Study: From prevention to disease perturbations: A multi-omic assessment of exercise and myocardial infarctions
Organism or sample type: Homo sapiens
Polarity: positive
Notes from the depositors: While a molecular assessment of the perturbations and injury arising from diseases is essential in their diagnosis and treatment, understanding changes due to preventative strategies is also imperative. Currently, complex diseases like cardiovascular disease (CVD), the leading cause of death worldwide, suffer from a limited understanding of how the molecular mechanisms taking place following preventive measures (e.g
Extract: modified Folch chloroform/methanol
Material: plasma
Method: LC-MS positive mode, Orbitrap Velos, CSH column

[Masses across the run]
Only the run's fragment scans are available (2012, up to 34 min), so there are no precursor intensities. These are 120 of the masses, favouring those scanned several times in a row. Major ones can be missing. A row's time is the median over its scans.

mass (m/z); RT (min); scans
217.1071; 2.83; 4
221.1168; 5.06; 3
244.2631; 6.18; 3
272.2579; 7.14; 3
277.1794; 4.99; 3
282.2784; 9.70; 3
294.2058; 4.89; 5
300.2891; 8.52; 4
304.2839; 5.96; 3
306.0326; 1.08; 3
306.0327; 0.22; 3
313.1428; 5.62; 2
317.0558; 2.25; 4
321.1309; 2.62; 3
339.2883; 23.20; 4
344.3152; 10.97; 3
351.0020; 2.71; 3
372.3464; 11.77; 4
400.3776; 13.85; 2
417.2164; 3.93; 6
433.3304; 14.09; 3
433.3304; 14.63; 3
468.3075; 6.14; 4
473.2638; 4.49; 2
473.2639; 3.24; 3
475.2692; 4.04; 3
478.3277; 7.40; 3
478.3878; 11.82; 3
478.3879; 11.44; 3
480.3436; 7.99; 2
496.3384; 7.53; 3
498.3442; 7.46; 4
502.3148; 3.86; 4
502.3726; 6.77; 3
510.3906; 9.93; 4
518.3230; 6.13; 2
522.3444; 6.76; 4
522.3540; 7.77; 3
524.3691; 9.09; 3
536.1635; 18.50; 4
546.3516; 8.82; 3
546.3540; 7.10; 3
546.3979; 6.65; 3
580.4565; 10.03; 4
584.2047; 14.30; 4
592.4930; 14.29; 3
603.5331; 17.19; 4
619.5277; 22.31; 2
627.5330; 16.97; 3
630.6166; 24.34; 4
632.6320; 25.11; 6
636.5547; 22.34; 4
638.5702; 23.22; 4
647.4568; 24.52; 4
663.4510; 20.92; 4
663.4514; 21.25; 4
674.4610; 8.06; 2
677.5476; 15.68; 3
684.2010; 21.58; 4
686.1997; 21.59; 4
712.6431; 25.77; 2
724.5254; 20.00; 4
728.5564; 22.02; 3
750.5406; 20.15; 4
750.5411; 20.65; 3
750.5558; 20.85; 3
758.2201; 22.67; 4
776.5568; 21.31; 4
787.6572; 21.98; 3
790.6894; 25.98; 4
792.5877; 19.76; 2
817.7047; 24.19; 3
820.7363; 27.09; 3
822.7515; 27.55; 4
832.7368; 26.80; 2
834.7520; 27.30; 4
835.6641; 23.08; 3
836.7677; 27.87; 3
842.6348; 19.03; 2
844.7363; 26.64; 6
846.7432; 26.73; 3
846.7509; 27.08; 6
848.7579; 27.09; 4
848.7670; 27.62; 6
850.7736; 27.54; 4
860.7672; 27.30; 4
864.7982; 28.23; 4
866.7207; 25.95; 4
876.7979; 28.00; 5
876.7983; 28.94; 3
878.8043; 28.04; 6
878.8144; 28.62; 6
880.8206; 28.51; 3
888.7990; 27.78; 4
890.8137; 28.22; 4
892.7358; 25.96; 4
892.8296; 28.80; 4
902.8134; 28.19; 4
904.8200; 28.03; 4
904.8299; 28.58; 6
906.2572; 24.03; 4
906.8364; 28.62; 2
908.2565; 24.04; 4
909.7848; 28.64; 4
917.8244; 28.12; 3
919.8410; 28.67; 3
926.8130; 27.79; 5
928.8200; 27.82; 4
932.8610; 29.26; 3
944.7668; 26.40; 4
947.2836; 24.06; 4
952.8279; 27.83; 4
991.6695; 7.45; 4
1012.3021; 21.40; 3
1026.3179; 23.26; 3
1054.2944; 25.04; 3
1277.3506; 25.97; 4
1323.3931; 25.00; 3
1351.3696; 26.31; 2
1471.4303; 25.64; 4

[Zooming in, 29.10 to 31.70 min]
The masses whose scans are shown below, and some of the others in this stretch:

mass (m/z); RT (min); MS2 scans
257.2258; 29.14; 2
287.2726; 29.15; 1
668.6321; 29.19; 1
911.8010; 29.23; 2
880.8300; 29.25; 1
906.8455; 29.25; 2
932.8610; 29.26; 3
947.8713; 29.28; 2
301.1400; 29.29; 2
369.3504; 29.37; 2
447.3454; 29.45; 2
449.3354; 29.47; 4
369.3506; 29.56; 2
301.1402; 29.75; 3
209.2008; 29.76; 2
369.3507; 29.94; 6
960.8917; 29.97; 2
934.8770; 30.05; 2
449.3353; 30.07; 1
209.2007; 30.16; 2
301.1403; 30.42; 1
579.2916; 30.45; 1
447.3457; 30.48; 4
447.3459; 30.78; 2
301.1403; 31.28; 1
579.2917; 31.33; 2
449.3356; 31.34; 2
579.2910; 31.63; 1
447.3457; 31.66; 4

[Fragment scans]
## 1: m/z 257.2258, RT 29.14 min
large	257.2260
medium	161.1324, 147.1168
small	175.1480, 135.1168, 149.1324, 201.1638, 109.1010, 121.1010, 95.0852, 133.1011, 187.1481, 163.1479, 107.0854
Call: The ion is C19H29+. Class: Steroids and steroid derivatives.
Peak formulas, by exact mass:
  m/z 95.0852 C7H11+
  m/z 107.0854 C8H11+
  m/z 109.1010 C8H13+
  m/z 121.1010 C9H13+
  m/z 133.1011 C10H13+
  m/z 135.1168 C10H15+
  m/z 147.1168 C11H15+
  m/z 149.1324 C11H17+
  m/z 161.1324 C12H17+ (C7H12 lost)
  m/z 163.1479 C12H19+ (C7H10 lost)
  m/z 175.1480 C13H19+ (C6H10 lost)
  m/z 187.1481 C14H19+ (C5H10 lost)
  m/z 201.1638 C15H21+ (C4H8 lost)
  m/z 257.2260 C19H29+ precursor
Ranked candidates:
  Androstane-3,17-diol, CC12CCC3C(CCC4CC(O)CCC43C)C1CCC2O as [M+H-2H2O]+, p=0.08
  CC12CCCC1C1CC=C3CC(O)CCC3(C)C1CC2 as [M+H-H2O]+, p=0.08
  CC12CCCC=C1CCC1C2CCC2(C)C(O)CCC12 as [M+H-H2O]+, p=0.08
  something else, p=0.76

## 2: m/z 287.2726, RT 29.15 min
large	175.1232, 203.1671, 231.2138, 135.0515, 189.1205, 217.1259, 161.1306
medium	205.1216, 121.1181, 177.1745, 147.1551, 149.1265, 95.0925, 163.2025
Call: The ion is C21H35+. A better scan would help confirm this. Much of the strong signal is not assigned to this ion.

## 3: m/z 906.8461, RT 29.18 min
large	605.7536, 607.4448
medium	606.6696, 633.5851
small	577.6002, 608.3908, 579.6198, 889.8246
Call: Ion formula probably C57H112NO6+.

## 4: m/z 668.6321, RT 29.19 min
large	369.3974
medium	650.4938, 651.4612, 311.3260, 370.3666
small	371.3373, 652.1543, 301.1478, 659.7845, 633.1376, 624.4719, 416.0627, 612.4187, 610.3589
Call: The ion is C45H82NO2+. A better scan would help confirm this.
Peak formulas, by exact mass:
  m/z 370.3666 C23H48NO2+

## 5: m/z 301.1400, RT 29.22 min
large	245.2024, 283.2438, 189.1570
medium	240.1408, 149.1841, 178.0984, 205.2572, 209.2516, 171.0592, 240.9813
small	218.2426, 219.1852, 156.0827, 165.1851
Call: Ion formula probably C16H22NaO4+. A better scan would help confirm this.

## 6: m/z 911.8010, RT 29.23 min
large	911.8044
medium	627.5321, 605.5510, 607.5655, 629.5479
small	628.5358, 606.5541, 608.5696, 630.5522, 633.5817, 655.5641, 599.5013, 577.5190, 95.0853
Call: Ion C57H108NaO6+, likely [M+Na]+ of C57H108O6; structure open. Class: Glycerolipids.
Peak formulas, by exact mass:
  m/z 95.0853 C7H11+
  m/z 577.5190 C37H69O4+
  m/z 599.5013 C37H68NaO4+
  m/z 605.5510 C39H73O4+
  m/z 607.5655 C39H75O4+
  m/z 627.5321 C39H72NaO4+
  m/z 633.5817 C41H77O4+
  m/z 655.5641 C41H76NaO4+
  m/z 911.8044 C57H108NaO6+ precursor

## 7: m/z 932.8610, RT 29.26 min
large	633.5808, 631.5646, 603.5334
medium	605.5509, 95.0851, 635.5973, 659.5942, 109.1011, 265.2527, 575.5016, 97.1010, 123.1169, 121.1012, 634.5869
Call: Lipid: TG 56:2 (C59H110O6, [M+NH4]+). Sum composition; the individual chains are not resolved.
Peak formulas, by exact mass:
  m/z 95.0851 C7H11+
  m/z 97.1010 C7H13+
  m/z 109.1011 C8H13+
  m/z 121.1012 C9H13+
  m/z 123.1169 C9H15+
  m/z 265.2527 C18H33O+
  m/z 575.5016 C37H67O4+
  m/z 603.5334 C39H71O4+
  m/z 605.5509 C39H73O4+
  m/z 631.5646 C41H75O4+
  m/z 633.5808 C41H77O4+
  m/z 635.5973 C41H79O4+
  m/z 659.5942 C43H79O4+

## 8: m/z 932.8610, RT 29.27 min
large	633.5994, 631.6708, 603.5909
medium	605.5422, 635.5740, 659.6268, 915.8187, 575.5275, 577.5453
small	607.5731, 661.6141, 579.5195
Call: Ion formula probably C59H114NO6+. A better scan would help confirm this.

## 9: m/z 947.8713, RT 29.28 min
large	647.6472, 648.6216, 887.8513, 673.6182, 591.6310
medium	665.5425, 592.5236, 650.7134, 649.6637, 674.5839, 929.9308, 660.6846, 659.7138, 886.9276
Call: Ion formula probably C59H115N2O6+. A better scan would help confirm this.

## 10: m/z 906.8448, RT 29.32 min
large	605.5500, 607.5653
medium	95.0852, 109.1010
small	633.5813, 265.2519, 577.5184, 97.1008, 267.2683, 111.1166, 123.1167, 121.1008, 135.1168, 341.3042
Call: Elutes with scan 6, and the two masses fit one molecule, C57H108O6, as [M+Na]+ there and [M+NH4]+ here. triacylglycerol; TG 54:1; C57H108O6; [M+NH4]+.
Peak formulas, by exact mass:
  m/z 95.0852 C7H11+
  m/z 97.1008 C7H13+
  m/z 109.1010 C8H13+
  m/z 111.1166 C8H15+
  m/z 123.1167 C9H15+
  m/z 265.2519 C18H33O+
  m/z 267.2683 C18H35O+
  m/z 577.5184 C37H69O4+
  m/z 605.5500 C39H73O4+
  m/z 607.5653 C39H75O4+
  m/z 633.5813 C41H77O4+

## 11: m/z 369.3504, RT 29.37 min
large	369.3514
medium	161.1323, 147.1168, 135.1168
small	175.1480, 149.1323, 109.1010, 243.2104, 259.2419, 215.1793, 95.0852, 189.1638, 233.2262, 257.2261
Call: The ion is C27H45+. Class: Steroids and steroid derivatives.
Peak formulas, by exact mass:
  m/z 95.0852 C7H11+
  m/z 109.1010 C8H13+
  m/z 135.1168 C10H15+
  m/z 147.1168 C11H15+
  m/z 149.1323 C11H17+
  m/z 161.1323 C12H17+
  m/z 175.1480 C13H19+
  m/z 189.1638 C14H21+
  m/z 215.1793 C16H23+
  m/z 233.2262 C17H29+
  m/z 243.2104 C18H27+
  m/z 257.2261 C19H29+
  m/z 259.2419 C19H31+
  m/z 369.3514 C27H45+ precursor

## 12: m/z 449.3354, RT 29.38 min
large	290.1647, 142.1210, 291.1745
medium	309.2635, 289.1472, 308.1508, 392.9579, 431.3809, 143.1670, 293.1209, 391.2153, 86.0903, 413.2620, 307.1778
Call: Ion formula probably C26H45N2O4+. A better scan would help confirm this. Much of the strong signal is not assigned to this ion.

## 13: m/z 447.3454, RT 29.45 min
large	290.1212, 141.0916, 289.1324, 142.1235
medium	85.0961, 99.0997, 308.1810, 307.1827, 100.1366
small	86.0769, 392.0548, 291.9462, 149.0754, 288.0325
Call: Ion formula probably C28H47O4+. Much of the strong signal is not assigned to this ion.

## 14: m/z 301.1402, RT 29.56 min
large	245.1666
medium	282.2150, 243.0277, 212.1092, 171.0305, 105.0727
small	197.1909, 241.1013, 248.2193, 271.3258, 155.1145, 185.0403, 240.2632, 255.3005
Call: Ion formula probably C16H22NaO4+. A better scan would help confirm this.

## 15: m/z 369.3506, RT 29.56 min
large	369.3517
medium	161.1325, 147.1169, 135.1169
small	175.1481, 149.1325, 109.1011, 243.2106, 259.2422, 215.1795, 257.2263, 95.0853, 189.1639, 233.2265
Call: The ion is C27H45+. Class: Steroids and steroid derivatives.
Peak formulas, by exact mass:
  m/z 95.0853 C7H11+
  m/z 109.1011 C8H13+
  m/z 135.1169 C10H15+
  m/z 147.1169 C11H15+
  m/z 149.1325 C11H17+
  m/z 161.1325 C12H17+
  m/z 175.1481 C13H19+
  m/z 189.1639 C14H21+
  m/z 215.1795 C16H23+
  m/z 233.2265 C17H29+
  m/z 243.2106 C18H27+
  m/z 257.2263 C19H29+
  m/z 259.2422 C19H31+
  m/z 369.3517 C27H45+ precursor

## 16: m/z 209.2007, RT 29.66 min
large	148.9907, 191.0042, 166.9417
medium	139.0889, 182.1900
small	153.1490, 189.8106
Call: The ion is C13H25N2+. A better scan would help confirm this. Much of the strong signal is not assigned to this ion.

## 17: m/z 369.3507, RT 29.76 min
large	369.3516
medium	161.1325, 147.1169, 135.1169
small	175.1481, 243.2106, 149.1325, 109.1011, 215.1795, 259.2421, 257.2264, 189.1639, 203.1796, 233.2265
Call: The ion is C27H45+. Class: Steroids and steroid derivatives.
Peak formulas, by exact mass:
  m/z 109.1011 C8H13+
  m/z 135.1169 C10H15+
  m/z 147.1169 C11H15+
  m/z 149.1325 C11H17+
  m/z 161.1325 C12H17+
  m/z 175.1481 C13H19+
  m/z 189.1639 C14H21+
  m/z 203.1796 C15H23+
  m/z 215.1795 C16H23+
  m/z 233.2265 C17H29+
  m/z 243.2106 C18H27+
  m/z 257.2264 C19H29+
  m/z 259.2421 C19H31+
  m/z 369.3516 C27H45+ precursor

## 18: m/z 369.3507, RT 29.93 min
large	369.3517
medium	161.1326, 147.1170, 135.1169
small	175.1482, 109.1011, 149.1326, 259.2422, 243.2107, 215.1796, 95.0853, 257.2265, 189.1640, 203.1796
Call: The ion is C27H45+. Class: Steroids and steroid derivatives.
Peak formulas, by exact mass:
  m/z 95.0853 C7H11+
  m/z 109.1011 C8H13+
  m/z 135.1169 C10H15+
  m/z 147.1170 C11H15+
  m/z 149.1326 C11H17+
  m/z 161.1326 C12H17+
  m/z 175.1482 C13H19+
  m/z 189.1640 C14H21+
  m/z 203.1796 C15H23+
  m/z 215.1796 C16H23+
  m/z 243.2107 C18H27+
  m/z 257.2265 C19H29+
  m/z 259.2422 C19H31+
  m/z 369.3517 C27H45+ precursor

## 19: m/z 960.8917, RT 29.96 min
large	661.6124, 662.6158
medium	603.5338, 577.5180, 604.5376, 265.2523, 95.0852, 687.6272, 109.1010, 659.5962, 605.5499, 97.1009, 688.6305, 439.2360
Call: Level 3: TG 58:2 | C61H114O6 | [M+NH4]+.
Peak formulas, by exact mass:
  m/z 95.0852 C7H11+
  m/z 97.1009 C7H13+
  m/z 109.1010 C8H13+
  m/z 265.2523 C18H33O+
  m/z 577.5180 C37H69O4+
  m/z 603.5338 C39H71O4+
  m/z 605.5499 C39H73O4+
  m/z 659.5962 C43H79O4+
  m/z 661.6124 C43H81O4+
  m/z 687.6272 C45H83O4+

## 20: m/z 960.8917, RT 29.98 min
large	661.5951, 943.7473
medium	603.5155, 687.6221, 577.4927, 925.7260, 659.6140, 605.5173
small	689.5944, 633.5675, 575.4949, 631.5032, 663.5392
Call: The ion is C61H118NO6+. A better scan would help confirm this.

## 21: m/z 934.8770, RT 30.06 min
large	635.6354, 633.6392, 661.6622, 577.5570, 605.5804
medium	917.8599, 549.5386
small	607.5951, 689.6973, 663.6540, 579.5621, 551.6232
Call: Ion formula probably C59H116NO6+.
Peak formulas, by exact mass:
  m/z 577.5570 C38H73O3+
  m/z 635.6354 C42H83O3+

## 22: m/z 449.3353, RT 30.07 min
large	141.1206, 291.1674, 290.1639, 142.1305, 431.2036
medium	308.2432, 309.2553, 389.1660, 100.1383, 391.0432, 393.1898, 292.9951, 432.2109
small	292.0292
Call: Ion formula probably C26H45N2O4+. A better scan would help confirm this. Much of the strong signal is not assigned to this ion.

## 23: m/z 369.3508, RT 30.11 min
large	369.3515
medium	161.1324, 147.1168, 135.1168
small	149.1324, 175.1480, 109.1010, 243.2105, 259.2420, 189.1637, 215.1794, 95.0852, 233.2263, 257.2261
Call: The ion is C27H45+. Class: Steroids and steroid derivatives.
Peak formulas, by exact mass:
  m/z 95.0852 C7H11+
  m/z 109.1010 C8H13+
  m/z 135.1168 C10H15+
  m/z 147.1168 C11H15+
  m/z 149.1324 C11H17+
  m/z 161.1324 C12H17+
  m/z 175.1480 C13H19+
  m/z 189.1637 C14H21+
  m/z 215.1794 C16H23+
  m/z 233.2263 C17H29+
  m/z 243.2105 C18H27+
  m/z 257.2261 C19H29+
  m/z 259.2420 C19H31+
  m/z 369.3515 C27H45+ precursor

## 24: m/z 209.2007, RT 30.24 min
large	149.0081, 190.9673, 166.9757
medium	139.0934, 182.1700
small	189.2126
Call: The ion is C13H25N2+. A better scan would help confirm this. Much of the strong signal is not assigned to this ion.

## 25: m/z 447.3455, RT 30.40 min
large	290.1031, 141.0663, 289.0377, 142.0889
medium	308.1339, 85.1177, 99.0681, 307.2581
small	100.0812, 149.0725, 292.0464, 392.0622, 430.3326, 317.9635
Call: Ion formula probably C28H47O4+. A better scan would help confirm this. Much of the strong signal is not assigned to this ion.

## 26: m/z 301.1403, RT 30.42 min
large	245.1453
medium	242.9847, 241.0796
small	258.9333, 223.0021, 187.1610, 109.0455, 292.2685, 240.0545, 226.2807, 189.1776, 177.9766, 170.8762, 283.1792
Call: Ion formula probably C16H22NaO4+. A better scan would help confirm this.

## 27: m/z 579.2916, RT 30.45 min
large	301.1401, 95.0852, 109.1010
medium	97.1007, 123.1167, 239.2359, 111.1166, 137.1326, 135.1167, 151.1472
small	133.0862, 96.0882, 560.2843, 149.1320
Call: Ion formula probably C32H44NaO8+.
Peak formulas, by exact mass:
  m/z 95.0852 C7H11+
  m/z 97.1007 C7H13+
  m/z 109.1010 C8H13+
  m/z 111.1166 C8H15+
  m/z 123.1167 C9H15+
  m/z 135.1167 C10H15+
  m/z 137.1326 C10H17+
  m/z 149.1320 C11H17+
  m/z 151.1472 C11H19+
  m/z 239.2359 C16H31O+
  m/z 301.1401 C16H22NaO4+

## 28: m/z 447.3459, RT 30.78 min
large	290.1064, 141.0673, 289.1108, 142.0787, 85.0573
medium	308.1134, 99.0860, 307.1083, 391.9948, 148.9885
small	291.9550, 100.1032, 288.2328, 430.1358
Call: Ion formula probably C28H47O4+. A better scan would help confirm this. Much of the strong signal is not assigned to this ion.

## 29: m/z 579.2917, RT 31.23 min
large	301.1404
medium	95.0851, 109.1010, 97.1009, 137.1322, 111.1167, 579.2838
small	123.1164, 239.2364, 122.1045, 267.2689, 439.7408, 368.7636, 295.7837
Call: Ion formula probably C32H44NaO8+.
Peak formulas, by exact mass:
  m/z 95.0851 C7H11+
  m/z 97.1009 C7H13+
  m/z 109.1010 C8H13+
  m/z 111.1167 C8H15+
  m/z 123.1164 C9H15+
  m/z 137.1322 C10H17+
  m/z 239.2364 C16H31O+
  m/z 267.2689 C18H35O+
  m/z 301.1404 C16H22NaO4+

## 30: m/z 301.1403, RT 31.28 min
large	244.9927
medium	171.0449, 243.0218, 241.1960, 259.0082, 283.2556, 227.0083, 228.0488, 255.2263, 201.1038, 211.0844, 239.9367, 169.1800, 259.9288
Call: Ion formula probably C16H22NaO4+. A better scan would help confirm this.

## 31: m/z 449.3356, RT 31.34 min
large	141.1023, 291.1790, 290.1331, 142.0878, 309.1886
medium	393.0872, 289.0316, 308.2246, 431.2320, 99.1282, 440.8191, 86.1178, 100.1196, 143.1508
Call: Ion formula probably C26H45N2O4+. Much of the strong signal is not assigned to this ion.

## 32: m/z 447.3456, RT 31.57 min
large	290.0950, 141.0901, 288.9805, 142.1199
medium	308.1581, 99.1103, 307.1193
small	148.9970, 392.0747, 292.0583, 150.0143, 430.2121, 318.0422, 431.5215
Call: Ion formula probably C28H47O4+. Much of the strong signal is not assigned to this ion.

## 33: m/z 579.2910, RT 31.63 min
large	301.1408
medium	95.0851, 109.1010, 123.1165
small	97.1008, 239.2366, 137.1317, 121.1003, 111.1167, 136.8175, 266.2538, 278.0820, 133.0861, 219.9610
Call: Ion formula probably C32H44NaO8+.
Peak formulas, by exact mass:
  m/z 95.0851 C7H11+
  m/z 97.1008 C7H13+
  m/z 109.1010 C8H13+
  m/z 111.1167 C8H15+
  m/z 121.1003 C9H13+
  m/z 123.1165 C9H15+
  m/z 137.1317 C10H17+
  m/z 239.2366 C16H31O+
  m/z 301.1408 C16H22NaO4+

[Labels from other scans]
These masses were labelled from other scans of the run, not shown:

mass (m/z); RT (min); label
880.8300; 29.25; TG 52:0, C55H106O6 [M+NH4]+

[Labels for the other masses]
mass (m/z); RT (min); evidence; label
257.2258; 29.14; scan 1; C19H29+
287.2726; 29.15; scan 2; probably C21H35+ (the spectrum may be mixed)
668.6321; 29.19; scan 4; probably C45H82NO2+
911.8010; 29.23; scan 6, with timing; probably [M+Na]+ of the molecule that gives 906.8455 (TG 54:1)
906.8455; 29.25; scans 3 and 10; TG 54:1, C57H108O6 [M+NH4]+
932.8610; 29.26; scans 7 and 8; TG 56:2, C59H110O6 [M+NH4]+
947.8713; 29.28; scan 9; tentatively C59H115N2O6+
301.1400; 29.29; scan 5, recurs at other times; tentatively C16H22NaO4+ (perhaps background, or a peak's tail)
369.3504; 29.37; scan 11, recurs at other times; C27H45+ (perhaps background, or a peak's tail)
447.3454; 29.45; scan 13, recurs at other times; tentatively C28H47O4+ (the spectrum may be mixed) (perhaps background, or a peak's tail)
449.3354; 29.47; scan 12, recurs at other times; tentatively C26H45N2O4+ (the spectrum may be mixed) (perhaps background, or a peak's tail)
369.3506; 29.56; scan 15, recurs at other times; C27H45+ (perhaps background, or a peak's tail)
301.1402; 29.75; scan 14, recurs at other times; tentatively C16H22NaO4+ (perhaps background, or a peak's tail)
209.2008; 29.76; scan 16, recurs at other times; probably C13H25N2+ (the spectrum may be mixed) (perhaps background, or a peak's tail)
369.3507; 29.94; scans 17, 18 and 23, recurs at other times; C27H45+ (perhaps background, or a peak's tail)
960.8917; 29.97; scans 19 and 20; TG 58:2, C61H114O6 [M+NH4]+
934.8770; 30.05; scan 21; tentatively C59H116NO6+
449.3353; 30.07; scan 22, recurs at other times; tentatively C26H45N2O4+ (the spectrum may be mixed) (perhaps background, or a peak's tail)
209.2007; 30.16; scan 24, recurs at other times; probably C13H25N2+ (the spectrum may be mixed) (perhaps background, or a peak's tail)
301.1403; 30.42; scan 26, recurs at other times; tentatively C16H22NaO4+ (perhaps background, or a peak's tail)
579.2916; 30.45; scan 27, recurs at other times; tentatively C32H44NaO8+ (perhaps background, or a peak's tail)
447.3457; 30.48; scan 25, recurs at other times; tentatively C28H47O4+ (the spectrum may be mixed) (perhaps background, or a peak's tail)
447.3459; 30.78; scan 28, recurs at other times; tentatively C28H47O4+ (the spectrum may be mixed) (perhaps background, or a peak's tail)
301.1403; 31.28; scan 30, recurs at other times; tentatively C16H22NaO4+ (perhaps background, or a peak's tail)
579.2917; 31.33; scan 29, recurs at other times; tentatively C32H44NaO8+ (perhaps background, or a peak's tail)
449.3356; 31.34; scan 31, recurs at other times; tentatively C26H45N2O4+ (the spectrum may be mixed) (perhaps background, or a peak's tail)
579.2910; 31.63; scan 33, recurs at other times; tentatively C32H44NaO8+ (perhaps background, or a peak's tail)
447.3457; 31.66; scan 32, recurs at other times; tentatively C28H47O4+ (the spectrum may be mixed) (perhaps background, or a peak's tail)

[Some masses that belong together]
- At 29.25 min, 2 masses probably come from one molecule, TG 54:1 (C57H108O6): 906.8455 [M+NH4]+ and 911.8010 [M+Na]+.